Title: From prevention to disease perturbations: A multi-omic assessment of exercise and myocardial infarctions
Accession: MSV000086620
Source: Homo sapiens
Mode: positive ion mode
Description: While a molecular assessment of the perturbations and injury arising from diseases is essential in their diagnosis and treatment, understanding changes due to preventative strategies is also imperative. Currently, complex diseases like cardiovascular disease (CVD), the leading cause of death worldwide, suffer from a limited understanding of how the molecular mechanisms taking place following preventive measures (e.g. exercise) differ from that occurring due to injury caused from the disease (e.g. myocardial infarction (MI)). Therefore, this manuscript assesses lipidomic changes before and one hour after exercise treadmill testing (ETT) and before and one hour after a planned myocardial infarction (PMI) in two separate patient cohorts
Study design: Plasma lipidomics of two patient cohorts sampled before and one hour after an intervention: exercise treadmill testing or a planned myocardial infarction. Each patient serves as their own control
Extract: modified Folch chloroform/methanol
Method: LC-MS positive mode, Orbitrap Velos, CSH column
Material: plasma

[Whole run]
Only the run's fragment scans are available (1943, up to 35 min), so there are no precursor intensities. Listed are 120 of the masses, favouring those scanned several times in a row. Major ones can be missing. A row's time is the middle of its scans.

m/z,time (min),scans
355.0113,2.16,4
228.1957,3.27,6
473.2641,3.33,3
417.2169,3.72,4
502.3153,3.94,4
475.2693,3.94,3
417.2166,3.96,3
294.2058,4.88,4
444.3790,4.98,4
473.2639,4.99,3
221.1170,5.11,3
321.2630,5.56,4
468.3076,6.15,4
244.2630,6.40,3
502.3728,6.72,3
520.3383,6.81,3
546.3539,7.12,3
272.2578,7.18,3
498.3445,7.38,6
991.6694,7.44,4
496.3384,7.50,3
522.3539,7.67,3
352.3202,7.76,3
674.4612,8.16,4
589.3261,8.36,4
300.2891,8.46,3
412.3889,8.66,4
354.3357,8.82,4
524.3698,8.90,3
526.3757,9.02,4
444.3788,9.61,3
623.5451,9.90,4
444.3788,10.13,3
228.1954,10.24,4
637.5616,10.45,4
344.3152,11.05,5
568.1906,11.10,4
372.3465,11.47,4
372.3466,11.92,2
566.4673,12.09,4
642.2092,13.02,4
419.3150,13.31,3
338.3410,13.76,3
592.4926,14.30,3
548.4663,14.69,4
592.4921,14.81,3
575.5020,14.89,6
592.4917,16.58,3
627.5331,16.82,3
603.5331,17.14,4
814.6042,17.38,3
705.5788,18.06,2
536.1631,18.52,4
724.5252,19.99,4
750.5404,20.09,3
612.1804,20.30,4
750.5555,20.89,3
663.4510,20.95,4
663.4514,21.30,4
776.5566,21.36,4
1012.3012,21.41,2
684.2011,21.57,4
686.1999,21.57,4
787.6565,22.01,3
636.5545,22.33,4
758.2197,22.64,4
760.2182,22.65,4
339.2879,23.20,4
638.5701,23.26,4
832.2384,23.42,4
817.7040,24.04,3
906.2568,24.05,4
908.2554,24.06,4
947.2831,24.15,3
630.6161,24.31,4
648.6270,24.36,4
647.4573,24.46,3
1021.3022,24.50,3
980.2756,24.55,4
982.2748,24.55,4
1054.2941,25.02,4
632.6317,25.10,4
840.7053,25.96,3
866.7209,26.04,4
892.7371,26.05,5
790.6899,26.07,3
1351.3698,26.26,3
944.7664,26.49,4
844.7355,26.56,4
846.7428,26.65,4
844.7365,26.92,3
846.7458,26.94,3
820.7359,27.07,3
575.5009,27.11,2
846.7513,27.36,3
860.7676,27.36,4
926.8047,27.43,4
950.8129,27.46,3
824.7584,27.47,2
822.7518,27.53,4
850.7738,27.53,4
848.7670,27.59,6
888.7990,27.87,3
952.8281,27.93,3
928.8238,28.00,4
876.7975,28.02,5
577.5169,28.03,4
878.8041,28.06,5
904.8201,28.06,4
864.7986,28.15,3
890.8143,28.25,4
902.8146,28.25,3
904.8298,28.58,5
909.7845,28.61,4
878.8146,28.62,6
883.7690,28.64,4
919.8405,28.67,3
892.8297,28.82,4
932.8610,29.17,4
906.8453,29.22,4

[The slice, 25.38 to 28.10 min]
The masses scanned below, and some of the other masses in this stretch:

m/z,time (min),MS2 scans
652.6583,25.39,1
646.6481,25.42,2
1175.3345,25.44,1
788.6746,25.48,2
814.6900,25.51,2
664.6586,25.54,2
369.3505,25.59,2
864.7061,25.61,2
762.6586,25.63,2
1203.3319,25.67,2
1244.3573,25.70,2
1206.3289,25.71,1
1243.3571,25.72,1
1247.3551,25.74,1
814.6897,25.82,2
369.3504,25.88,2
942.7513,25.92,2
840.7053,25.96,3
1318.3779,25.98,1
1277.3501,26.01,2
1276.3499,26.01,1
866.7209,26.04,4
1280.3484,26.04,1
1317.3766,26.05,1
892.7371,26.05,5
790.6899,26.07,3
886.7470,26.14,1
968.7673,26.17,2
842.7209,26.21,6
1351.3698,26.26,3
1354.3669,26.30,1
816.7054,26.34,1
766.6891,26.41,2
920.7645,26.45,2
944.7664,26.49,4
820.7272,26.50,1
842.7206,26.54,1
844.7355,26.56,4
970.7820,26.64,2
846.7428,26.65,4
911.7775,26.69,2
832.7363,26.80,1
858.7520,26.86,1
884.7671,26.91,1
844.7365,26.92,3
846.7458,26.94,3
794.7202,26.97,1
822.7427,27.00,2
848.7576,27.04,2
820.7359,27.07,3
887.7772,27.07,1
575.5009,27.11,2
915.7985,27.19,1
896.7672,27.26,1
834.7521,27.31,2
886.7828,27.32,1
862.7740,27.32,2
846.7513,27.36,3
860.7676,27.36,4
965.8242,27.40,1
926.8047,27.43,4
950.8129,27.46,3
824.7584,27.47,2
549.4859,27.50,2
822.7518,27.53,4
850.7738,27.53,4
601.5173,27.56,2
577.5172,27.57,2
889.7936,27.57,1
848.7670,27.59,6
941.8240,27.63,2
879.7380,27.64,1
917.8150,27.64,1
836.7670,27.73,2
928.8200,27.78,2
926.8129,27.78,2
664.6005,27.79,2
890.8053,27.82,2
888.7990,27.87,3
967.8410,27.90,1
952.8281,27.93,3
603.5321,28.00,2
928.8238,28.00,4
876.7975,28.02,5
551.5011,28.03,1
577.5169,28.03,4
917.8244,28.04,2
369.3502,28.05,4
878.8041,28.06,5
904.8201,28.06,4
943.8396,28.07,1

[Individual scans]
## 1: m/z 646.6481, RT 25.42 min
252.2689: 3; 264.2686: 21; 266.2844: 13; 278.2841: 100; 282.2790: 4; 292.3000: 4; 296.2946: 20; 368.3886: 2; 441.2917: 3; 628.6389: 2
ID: Ion formula C43H84NO2+; adduct and structure open. Likely class: Sphingolipids.
Peak formulas, by exact mass: 296.2946 C19H38NO+; 278.2841 C19H36N+; 266.2844 C18H36N+; 264.2686 C18H34N+

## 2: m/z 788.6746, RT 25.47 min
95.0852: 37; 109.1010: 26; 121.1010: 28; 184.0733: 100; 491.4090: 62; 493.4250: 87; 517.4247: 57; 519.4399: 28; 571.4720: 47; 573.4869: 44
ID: Lipid: TG 46:4 (C49H86O6, [M+NH4]+). Only the total of carbons and double bonds is known.
Peak formulas, by exact mass: 573.4869 C37H65O4+; 571.4720 C37H63O4+; 519.4399 C33H59O4+; 517.4247 C33H57O4+; 493.4250 C31H57O4+; 491.4090 C31H55O4+; 121.1010 C9H13+; 109.1010 C8H13+; 95.0852 C7H11+

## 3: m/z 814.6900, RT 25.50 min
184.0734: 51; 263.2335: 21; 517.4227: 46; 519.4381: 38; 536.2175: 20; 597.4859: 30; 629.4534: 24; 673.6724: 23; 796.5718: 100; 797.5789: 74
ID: Formula only (level 4): ion C51H92NO6+; adduct uncertain.
Peak formulas, by exact mass: 597.4859 C39H65O4+; 519.4381 C33H59O4+; 517.4227 C33H57O4+

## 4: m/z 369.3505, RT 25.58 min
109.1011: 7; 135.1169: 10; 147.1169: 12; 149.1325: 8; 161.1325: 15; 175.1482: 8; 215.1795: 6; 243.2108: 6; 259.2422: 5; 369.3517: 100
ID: Ion formula C27H45+; adduct and structure open.
Peak formulas, by exact mass: 369.3517 C27H45+ precursor; 259.2422 C19H31+ loss of C8H14; 243.2108 C18H27+ loss of C9H18; 215.1795 C16H23+ loss of C11H22; 175.1482 C13H19+ loss of C14H26; 161.1325 C12H17+; 149.1325 C11H17+; 147.1169 C11H15+; 135.1169 C10H15+; 109.1011 C8H13+

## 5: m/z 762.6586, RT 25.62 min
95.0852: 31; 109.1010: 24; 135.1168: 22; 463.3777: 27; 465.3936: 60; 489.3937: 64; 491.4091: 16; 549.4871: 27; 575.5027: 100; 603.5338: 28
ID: Level 3: TG 44:3 | C47H84O6 | [M+NH4]+. Only the total of carbons and double bonds is known.
Peak formulas, by exact mass: 603.5338 C39H71O4+ loss of C8H17NO2; 575.5027 C37H67O4+ loss of C10H21NO2; 549.4871 C35H65O4+; 491.4091 C31H55O4+; 489.3937 C31H53O4+; 465.3936 C29H53O4+; 463.3777 C29H51O4+; 135.1168 C10H15+; 109.1010 C8H13+; 95.0852 C7H11+

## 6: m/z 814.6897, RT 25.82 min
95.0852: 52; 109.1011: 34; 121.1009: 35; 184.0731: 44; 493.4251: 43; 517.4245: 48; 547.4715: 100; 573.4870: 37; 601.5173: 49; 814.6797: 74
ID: triacylglycerol; TG 48:5; C51H88O6; [M+NH4]+. Only the total of carbons and double bonds is known.
Peak formulas, by exact mass: 601.5173 C39H69O4+; 573.4870 C37H65O4+; 547.4715 C35H63O4+; 517.4245 C33H57O4+; 493.4251 C31H57O4+; 121.1009 C9H13+; 109.1011 C8H13+; 95.0852 C7H11+

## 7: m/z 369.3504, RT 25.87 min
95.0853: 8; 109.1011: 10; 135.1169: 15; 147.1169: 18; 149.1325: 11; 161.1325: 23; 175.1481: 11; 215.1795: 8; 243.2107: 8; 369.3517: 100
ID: Ion formula C27H45+; adduct and structure open.
Peak formulas, by exact mass: 369.3517 C27H45+ precursor; 243.2107 C18H27+ loss of C9H18; 215.1795 C16H23+ loss of C11H22; 175.1481 C13H19+ loss of C14H26; 161.1325 C12H17+; 149.1325 C11H17+; 147.1169 C11H15+; 135.1169 C10H15+; 109.1011 C8H13+; 95.0853 C7H11+

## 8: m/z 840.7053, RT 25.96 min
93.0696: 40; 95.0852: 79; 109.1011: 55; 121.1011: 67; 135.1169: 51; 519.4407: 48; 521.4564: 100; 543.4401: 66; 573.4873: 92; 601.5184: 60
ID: [M+NH4]+ of TG 50:6, C53H90O6 (rule-based lipid annotation).
Peak formulas, by exact mass: 601.5184 C39H69O4+; 573.4873 C37H65O4+; 543.4401 C35H59O4+; 521.4564 C33H61O4+; 519.4407 C33H59O4+; 135.1169 C10H15+; 121.1011 C9H13+; 109.1011 C8H13+; 95.0852 C7H11+; 93.0696 C7H9+

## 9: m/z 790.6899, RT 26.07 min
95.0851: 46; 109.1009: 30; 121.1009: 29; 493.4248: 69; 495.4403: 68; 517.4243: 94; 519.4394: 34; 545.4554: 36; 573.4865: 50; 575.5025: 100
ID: triacylglycerol; TG 46:3; C49H88O6; [M+NH4]+.
Peak formulas, by exact mass: 575.5025 C37H67O4+; 573.4865 C37H65O4+; 545.4554 C35H61O4+; 519.4394 C33H59O4+; 517.4243 C33H57O4+; 495.4403 C31H59O4+; 493.4248 C31H57O4+; 121.1009 C9H13+; 109.1009 C8H13+; 95.0851 C7H11+

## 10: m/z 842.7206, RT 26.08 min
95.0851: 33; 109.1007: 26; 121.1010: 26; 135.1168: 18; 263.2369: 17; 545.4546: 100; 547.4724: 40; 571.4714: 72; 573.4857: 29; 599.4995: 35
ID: triacylglycerol; TG 50:5; C53H92O6; [M+NH4]+.
Peak formulas, by exact mass: 573.4857 C37H65O4+; 571.4714 C37H63O4+; 547.4724 C35H63O4+; 545.4546 C35H61O4+; 263.2369 C18H31O+; 135.1168 C10H15+; 121.1010 C9H13+; 109.1007 C8H13+; 95.0851 C7H11+

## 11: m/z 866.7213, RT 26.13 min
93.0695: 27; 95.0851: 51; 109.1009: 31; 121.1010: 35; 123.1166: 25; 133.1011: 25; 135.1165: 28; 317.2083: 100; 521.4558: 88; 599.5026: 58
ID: Lipid: TG 52:7 (C55H92O6, [M+NH4]+). Only the total of carbons and double bonds is known.
Peak formulas, by exact mass: 599.5026 C39H67O4+; 521.4558 C33H61O4+; 135.1165 C10H15+; 133.1011 C10H13+; 123.1166 C9H15+; 121.1010 C9H13+; 109.1009 C8H13+; 95.0851 C7H11+; 93.0695 C7H9+

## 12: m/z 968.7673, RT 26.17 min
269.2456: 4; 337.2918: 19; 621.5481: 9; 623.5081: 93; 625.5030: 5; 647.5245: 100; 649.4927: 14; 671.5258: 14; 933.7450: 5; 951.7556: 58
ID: Ion formula C63H102NO6+; adduct and structure open.
Peak formulas, by exact mass: 671.5258 C42H71O6+; 647.5245 C40H71O6+; 623.5081 C44H65NO+•

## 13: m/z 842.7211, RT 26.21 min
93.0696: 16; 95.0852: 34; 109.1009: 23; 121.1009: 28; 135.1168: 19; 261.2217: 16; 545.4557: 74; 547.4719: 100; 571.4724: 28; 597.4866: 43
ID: [M+NH4]+ of TG 50:5, C53H92O6 (rule-based lipid annotation).
Peak formulas, by exact mass: 597.4866 C39H65O4+; 571.4724 C37H63O4+; 547.4719 C35H63O4+; 545.4557 C35H61O4+; 261.2217 C18H29O+; 135.1168 C10H15+; 121.1009 C9H13+; 109.1009 C8H13+; 95.0852 C7H11+; 93.0696 C7H9+

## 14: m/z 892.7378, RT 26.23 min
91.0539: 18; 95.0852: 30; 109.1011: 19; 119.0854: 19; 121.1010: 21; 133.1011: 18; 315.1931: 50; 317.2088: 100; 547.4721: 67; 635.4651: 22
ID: Lipid: TG 54:8 (C57H94O6, [M+NH4]+).
Peak formulas, by exact mass: 635.4651 C41H63O5+; 547.4721 C35H63O4+; 133.1011 C10H13+; 121.1010 C9H13+; 119.0854 C9H11+; 109.1011 C8H13+; 95.0852 C7H11+; 91.0539 C7H7+

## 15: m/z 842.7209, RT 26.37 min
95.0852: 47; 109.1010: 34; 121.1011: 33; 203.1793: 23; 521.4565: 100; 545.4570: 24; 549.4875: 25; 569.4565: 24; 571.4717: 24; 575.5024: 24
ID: Level 3: TG 50:5 | C53H92O6 | [M+NH4]+. Sum composition; the individual chains are not resolved.
Peak formulas, by exact mass: 575.5024 C37H67O4+; 571.4717 C37H63O4+; 569.4565 C37H61O4+; 549.4875 C35H65O4+; 545.4570 C35H61O4+; 521.4565 C33H61O4+; 203.1793 C15H23+; 121.1011 C9H13+; 109.1010 C8H13+; 95.0852 C7H11+

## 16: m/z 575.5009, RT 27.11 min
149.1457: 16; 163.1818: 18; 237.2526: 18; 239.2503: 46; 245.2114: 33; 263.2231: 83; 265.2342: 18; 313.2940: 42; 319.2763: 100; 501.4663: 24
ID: Ion formula C37H67O4+; adduct and structure open. This scan alone may not settle the call. Some main peaks are unassigned, so the spectrum may be mixed.

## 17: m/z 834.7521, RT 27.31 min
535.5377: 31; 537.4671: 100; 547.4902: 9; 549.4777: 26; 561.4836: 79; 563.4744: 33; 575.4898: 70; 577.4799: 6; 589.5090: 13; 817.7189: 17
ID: Ion formula C52H100NO6+; adduct and structure open. This scan alone may not settle the call.

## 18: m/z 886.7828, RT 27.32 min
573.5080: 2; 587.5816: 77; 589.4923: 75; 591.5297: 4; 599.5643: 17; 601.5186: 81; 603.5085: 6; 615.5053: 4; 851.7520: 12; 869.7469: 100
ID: Tentative composition C56H104NO6+.

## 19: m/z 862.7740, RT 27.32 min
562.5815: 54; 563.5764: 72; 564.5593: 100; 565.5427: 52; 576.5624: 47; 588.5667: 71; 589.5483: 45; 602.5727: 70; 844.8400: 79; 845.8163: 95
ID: Tentative composition C54H102NO6+. The selected precursor is its M+2 isotope peak.

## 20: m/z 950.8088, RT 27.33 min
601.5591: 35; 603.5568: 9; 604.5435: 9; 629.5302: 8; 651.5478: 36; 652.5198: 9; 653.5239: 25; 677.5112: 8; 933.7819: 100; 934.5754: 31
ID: Tentative composition C61H106NO6+. The selected precursor is its M+2 isotope peak.

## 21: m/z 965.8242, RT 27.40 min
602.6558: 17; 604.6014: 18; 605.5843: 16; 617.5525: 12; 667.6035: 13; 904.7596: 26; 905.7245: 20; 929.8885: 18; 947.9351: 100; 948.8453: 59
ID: Tentative composition C61H109N2O6+. This ion alone may not settle the call.

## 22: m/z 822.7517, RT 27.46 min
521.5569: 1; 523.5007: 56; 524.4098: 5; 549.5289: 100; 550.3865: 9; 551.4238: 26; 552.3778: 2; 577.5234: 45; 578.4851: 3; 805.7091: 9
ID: Tentative composition C51H100NO6+.

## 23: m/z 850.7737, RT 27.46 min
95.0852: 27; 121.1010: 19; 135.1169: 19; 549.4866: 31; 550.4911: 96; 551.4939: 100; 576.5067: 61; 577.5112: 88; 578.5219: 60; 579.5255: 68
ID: Ion formula C53H102NO6+; adduct and structure open. The selected precursor is its M+2 isotope peak.

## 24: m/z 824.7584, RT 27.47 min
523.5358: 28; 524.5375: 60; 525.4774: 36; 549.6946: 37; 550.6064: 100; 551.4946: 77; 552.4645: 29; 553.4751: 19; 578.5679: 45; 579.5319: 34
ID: Tentative composition C51H100NO6+. The selected precursor is its M+2 isotope peak.

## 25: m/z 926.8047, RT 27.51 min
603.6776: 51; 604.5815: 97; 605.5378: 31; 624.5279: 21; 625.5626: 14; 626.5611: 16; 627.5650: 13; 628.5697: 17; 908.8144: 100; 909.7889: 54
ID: Tentative composition C59H106NO6+. The selected precursor is its M+2 isotope peak.

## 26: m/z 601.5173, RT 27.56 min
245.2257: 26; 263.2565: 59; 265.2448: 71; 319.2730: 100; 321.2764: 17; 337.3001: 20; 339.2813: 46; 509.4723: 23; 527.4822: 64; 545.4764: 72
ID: Tentative composition C39H69O4+. Some main peaks are unassigned, so the spectrum may be mixed.

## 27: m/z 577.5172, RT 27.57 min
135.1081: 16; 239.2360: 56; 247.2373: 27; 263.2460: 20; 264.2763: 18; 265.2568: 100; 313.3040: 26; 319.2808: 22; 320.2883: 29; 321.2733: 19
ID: Tentative composition C37H69O4+.

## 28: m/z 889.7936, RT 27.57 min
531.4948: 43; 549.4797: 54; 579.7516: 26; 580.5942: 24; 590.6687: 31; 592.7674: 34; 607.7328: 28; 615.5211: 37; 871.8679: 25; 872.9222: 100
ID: Ion formula C55H105N2O6+; adduct and structure open. This ion alone may not settle the call.

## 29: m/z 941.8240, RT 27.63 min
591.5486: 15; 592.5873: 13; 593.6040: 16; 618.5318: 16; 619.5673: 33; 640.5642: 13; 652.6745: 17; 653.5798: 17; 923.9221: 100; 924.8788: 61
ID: Ion formula C59H109N2O6+; adduct and structure open. This ion alone may not settle the call.

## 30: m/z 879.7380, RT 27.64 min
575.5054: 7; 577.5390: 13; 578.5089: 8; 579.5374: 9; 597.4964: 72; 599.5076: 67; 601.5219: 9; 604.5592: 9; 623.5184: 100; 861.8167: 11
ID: Ion formula C55H100NaO6+; adduct and structure open. This scan alone may not settle the call.

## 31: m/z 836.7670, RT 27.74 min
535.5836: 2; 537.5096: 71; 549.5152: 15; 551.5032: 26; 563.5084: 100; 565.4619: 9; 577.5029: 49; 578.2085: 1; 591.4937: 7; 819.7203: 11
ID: Tentative composition C52H102NO6+.

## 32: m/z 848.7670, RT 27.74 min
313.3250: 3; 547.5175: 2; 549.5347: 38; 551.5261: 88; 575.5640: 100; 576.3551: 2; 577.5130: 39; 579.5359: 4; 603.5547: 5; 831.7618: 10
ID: Ion formula C53H102NO6+; adduct and structure open. This scan alone may not settle the call.
Peak formulas, by exact mass: 603.5547 C36H75O6+; 579.5359 C37H71O4+

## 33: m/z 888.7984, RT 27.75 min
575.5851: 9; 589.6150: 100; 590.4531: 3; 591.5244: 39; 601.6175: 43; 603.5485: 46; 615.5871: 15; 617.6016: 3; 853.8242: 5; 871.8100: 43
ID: Ion formula C56H106NO6+; adduct and structure open. This scan alone may not settle the call.

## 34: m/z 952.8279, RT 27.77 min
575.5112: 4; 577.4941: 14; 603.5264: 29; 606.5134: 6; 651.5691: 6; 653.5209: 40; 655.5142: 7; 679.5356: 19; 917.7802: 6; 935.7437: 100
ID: Tentative composition C61H110NO6+. This scan alone may not settle the call. Some main peaks are unassigned, so the spectrum may be mixed.

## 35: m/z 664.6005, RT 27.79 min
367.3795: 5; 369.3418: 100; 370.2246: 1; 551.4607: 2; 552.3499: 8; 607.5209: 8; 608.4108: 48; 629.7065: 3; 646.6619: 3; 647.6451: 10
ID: Tentative composition C45H78NO2+. This ion alone may not settle the call.

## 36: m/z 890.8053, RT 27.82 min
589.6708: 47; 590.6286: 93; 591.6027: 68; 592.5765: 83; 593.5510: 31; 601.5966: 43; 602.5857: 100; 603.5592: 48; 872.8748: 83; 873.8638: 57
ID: Tentative composition C56H106NO6+. The selected precursor is its M+2 isotope peak.

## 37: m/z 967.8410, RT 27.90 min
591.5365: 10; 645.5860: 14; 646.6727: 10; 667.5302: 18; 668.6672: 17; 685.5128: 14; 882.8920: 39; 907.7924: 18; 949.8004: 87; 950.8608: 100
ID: Tentative composition C61H111N2O6+. This ion alone may not settle the call.

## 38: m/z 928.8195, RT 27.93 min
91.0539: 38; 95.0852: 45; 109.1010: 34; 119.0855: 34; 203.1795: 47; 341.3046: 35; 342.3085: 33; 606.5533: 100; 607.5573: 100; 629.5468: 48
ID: Tentative composition C59H108NO6+. The selected precursor is its M+2 isotope peak.

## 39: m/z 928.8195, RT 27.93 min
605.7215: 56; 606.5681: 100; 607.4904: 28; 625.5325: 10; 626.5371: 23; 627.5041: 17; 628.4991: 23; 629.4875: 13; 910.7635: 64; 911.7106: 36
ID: Tentative composition C59H108NO6+. The selected precursor is its M+2 isotope peak.

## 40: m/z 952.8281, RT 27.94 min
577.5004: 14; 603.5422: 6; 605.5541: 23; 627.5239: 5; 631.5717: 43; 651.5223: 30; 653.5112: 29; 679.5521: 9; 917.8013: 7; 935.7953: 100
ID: Ion formula C61H110NO6+; adduct and structure open. Likely class: Glycerolipids.
Peak formulas, by exact mass: 653.5112 C42H69O5+; 651.5223 C42H69NO4+•; 605.5541 C42H71NO+•

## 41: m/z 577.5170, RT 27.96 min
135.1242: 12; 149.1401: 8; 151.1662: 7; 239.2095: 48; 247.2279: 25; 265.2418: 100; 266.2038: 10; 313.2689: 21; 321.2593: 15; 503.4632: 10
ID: By mass alone: 149.1401 C5H17N4O+. No confident formula. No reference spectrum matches.

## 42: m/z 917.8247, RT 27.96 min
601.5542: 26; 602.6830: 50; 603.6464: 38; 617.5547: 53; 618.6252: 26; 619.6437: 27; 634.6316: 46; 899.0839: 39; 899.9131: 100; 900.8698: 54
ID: Tentative composition C57H109N2O6+. This scan alone may not settle the call.

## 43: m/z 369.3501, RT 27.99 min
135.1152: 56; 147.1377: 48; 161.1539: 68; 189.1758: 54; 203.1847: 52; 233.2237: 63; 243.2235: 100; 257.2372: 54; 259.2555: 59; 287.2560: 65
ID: Tentative composition C27H45+. This scan alone may not settle the call. Some main peaks are unassigned, so the spectrum may be mixed.

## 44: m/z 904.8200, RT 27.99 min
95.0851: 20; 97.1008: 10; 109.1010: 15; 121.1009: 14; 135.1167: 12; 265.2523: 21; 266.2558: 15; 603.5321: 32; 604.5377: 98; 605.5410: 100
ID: Tentative composition C57H108NO6+. The selected precursor is its M+2 isotope peak.

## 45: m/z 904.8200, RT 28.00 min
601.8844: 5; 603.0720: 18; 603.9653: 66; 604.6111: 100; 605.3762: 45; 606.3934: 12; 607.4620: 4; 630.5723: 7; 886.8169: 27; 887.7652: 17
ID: Tentative composition C57H108NO6+. The selected precursor is its M+2 isotope peak.

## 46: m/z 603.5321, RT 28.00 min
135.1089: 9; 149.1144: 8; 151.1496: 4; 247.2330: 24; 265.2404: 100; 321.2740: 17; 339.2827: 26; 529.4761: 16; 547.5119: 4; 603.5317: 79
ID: Tentative composition C39H71O4+. This scan alone may not settle the call. Some main peaks are unassigned, so the spectrum may be mixed.

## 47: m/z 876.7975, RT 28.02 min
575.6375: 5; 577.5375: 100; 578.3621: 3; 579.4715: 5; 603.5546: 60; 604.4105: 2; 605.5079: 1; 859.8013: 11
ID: Ion formula C55H106NO6+; adduct and structure open. This scan alone may not settle the call.

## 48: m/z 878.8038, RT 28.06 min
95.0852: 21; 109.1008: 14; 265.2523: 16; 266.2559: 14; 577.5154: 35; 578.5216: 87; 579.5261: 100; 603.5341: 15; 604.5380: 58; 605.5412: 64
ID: Ion formula C55H106NO6+; adduct and structure open. The selected precursor is its M+2 isotope peak.

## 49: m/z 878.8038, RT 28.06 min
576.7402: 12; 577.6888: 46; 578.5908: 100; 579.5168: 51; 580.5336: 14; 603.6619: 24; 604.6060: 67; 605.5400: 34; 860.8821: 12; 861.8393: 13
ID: Tentative composition C55H106NO6+. The selected precursor is its M+2 isotope peak.

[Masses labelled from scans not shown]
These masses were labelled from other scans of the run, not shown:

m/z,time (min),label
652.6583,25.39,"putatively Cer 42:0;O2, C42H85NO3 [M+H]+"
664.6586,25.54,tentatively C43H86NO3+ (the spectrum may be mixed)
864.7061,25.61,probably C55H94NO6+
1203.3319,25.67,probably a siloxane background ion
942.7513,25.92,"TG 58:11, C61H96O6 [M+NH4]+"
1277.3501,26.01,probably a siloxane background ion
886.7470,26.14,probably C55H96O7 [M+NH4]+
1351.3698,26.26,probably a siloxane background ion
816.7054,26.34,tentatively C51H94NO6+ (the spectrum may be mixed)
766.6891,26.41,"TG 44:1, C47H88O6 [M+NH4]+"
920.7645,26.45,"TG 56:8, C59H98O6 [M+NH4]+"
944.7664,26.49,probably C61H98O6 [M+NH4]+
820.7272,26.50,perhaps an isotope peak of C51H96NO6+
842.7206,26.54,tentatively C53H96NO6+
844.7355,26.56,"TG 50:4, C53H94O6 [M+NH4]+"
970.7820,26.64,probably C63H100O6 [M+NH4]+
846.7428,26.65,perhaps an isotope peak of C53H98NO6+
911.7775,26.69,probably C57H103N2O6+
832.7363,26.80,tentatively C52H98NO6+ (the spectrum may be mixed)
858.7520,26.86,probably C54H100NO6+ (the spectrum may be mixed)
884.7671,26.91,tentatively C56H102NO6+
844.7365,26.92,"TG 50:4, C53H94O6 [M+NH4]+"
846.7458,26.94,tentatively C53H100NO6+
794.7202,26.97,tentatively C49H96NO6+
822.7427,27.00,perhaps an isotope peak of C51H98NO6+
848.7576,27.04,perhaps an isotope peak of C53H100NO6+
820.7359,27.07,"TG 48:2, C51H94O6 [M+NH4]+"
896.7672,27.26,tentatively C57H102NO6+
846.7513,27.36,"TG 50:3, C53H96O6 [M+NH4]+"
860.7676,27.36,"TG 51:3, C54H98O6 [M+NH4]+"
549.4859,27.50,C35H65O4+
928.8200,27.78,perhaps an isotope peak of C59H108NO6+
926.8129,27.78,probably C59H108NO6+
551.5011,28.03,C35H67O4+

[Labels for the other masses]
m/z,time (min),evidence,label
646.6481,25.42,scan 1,C43H84NO2+
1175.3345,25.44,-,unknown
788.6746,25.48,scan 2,"TG 46:4, C49H86O6 [M+NH4]+"
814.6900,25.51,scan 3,C51H92NO6+
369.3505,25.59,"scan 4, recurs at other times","C27H45+ (perhaps background, or a peak's tail)"
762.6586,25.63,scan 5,"TG 44:3, C47H84O6 [M+NH4]+"
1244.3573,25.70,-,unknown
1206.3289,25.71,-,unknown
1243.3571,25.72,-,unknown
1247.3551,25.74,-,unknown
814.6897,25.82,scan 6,"TG 48:5, C51H88O6 [M+NH4]+"
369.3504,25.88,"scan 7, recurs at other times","C27H45+ (perhaps background, or a peak's tail)"
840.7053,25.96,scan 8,"TG 50:6, C53H90O6 [M+NH4]+"
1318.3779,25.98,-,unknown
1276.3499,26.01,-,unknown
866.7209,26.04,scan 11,"TG 52:7, C55H92O6 [M+NH4]+"
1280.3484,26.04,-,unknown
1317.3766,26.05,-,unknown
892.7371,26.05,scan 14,"TG 54:8, C57H94O6 [M+NH4]+"
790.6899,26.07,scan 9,"TG 46:3, C49H88O6 [M+NH4]+"
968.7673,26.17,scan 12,C63H102NO6+
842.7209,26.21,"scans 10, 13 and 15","TG 50:5, C53H92O6 [M+NH4]+"
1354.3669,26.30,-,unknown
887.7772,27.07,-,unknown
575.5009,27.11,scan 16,probably C37H67O4+ (the spectrum may be mixed)
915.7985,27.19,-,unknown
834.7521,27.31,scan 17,probably C52H100NO6+
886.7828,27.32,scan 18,tentatively C56H104NO6+
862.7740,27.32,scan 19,perhaps an isotope peak of C54H102NO6+
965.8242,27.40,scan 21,tentatively C61H109N2O6+
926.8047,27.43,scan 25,perhaps an isotope peak of C59H106NO6+
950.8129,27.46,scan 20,perhaps an isotope peak of C61H106NO6+
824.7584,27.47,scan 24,perhaps an isotope peak of C51H100NO6+
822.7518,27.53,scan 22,tentatively C51H100NO6+
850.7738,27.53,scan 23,perhaps an isotope peak of C53H102NO6+
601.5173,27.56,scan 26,tentatively C39H69O4+ (the spectrum may be mixed)
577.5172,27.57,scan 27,tentatively C37H69O4+
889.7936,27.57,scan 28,probably C55H105N2O6+
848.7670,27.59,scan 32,probably C53H102NO6+
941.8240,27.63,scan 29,probably C59H109N2O6+
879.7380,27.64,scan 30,probably C55H100NaO6+
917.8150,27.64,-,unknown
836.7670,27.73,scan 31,tentatively C52H102NO6+
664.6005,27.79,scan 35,tentatively C45H78NO2+
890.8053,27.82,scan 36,perhaps an isotope peak of C56H106NO6+
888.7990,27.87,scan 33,probably C56H106NO6+
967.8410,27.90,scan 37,tentatively C61H111N2O6+
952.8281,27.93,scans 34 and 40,tentatively C61H110NO6+ (the spectrum may be mixed)
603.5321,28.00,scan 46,tentatively C39H71O4+ (the spectrum may be mixed)
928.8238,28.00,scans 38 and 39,perhaps an isotope peak of C59H108NO6+
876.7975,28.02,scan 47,probably C55H106NO6+
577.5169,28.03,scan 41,unknown
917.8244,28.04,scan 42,tentatively C57H109N2O6+
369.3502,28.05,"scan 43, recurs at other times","tentatively C27H45+ (the spectrum may be mixed) (perhaps background, or a peak's tail)"
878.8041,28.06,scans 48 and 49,perhaps an isotope peak of C55H106NO6+
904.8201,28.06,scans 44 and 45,perhaps an isotope peak of C57H108NO6+
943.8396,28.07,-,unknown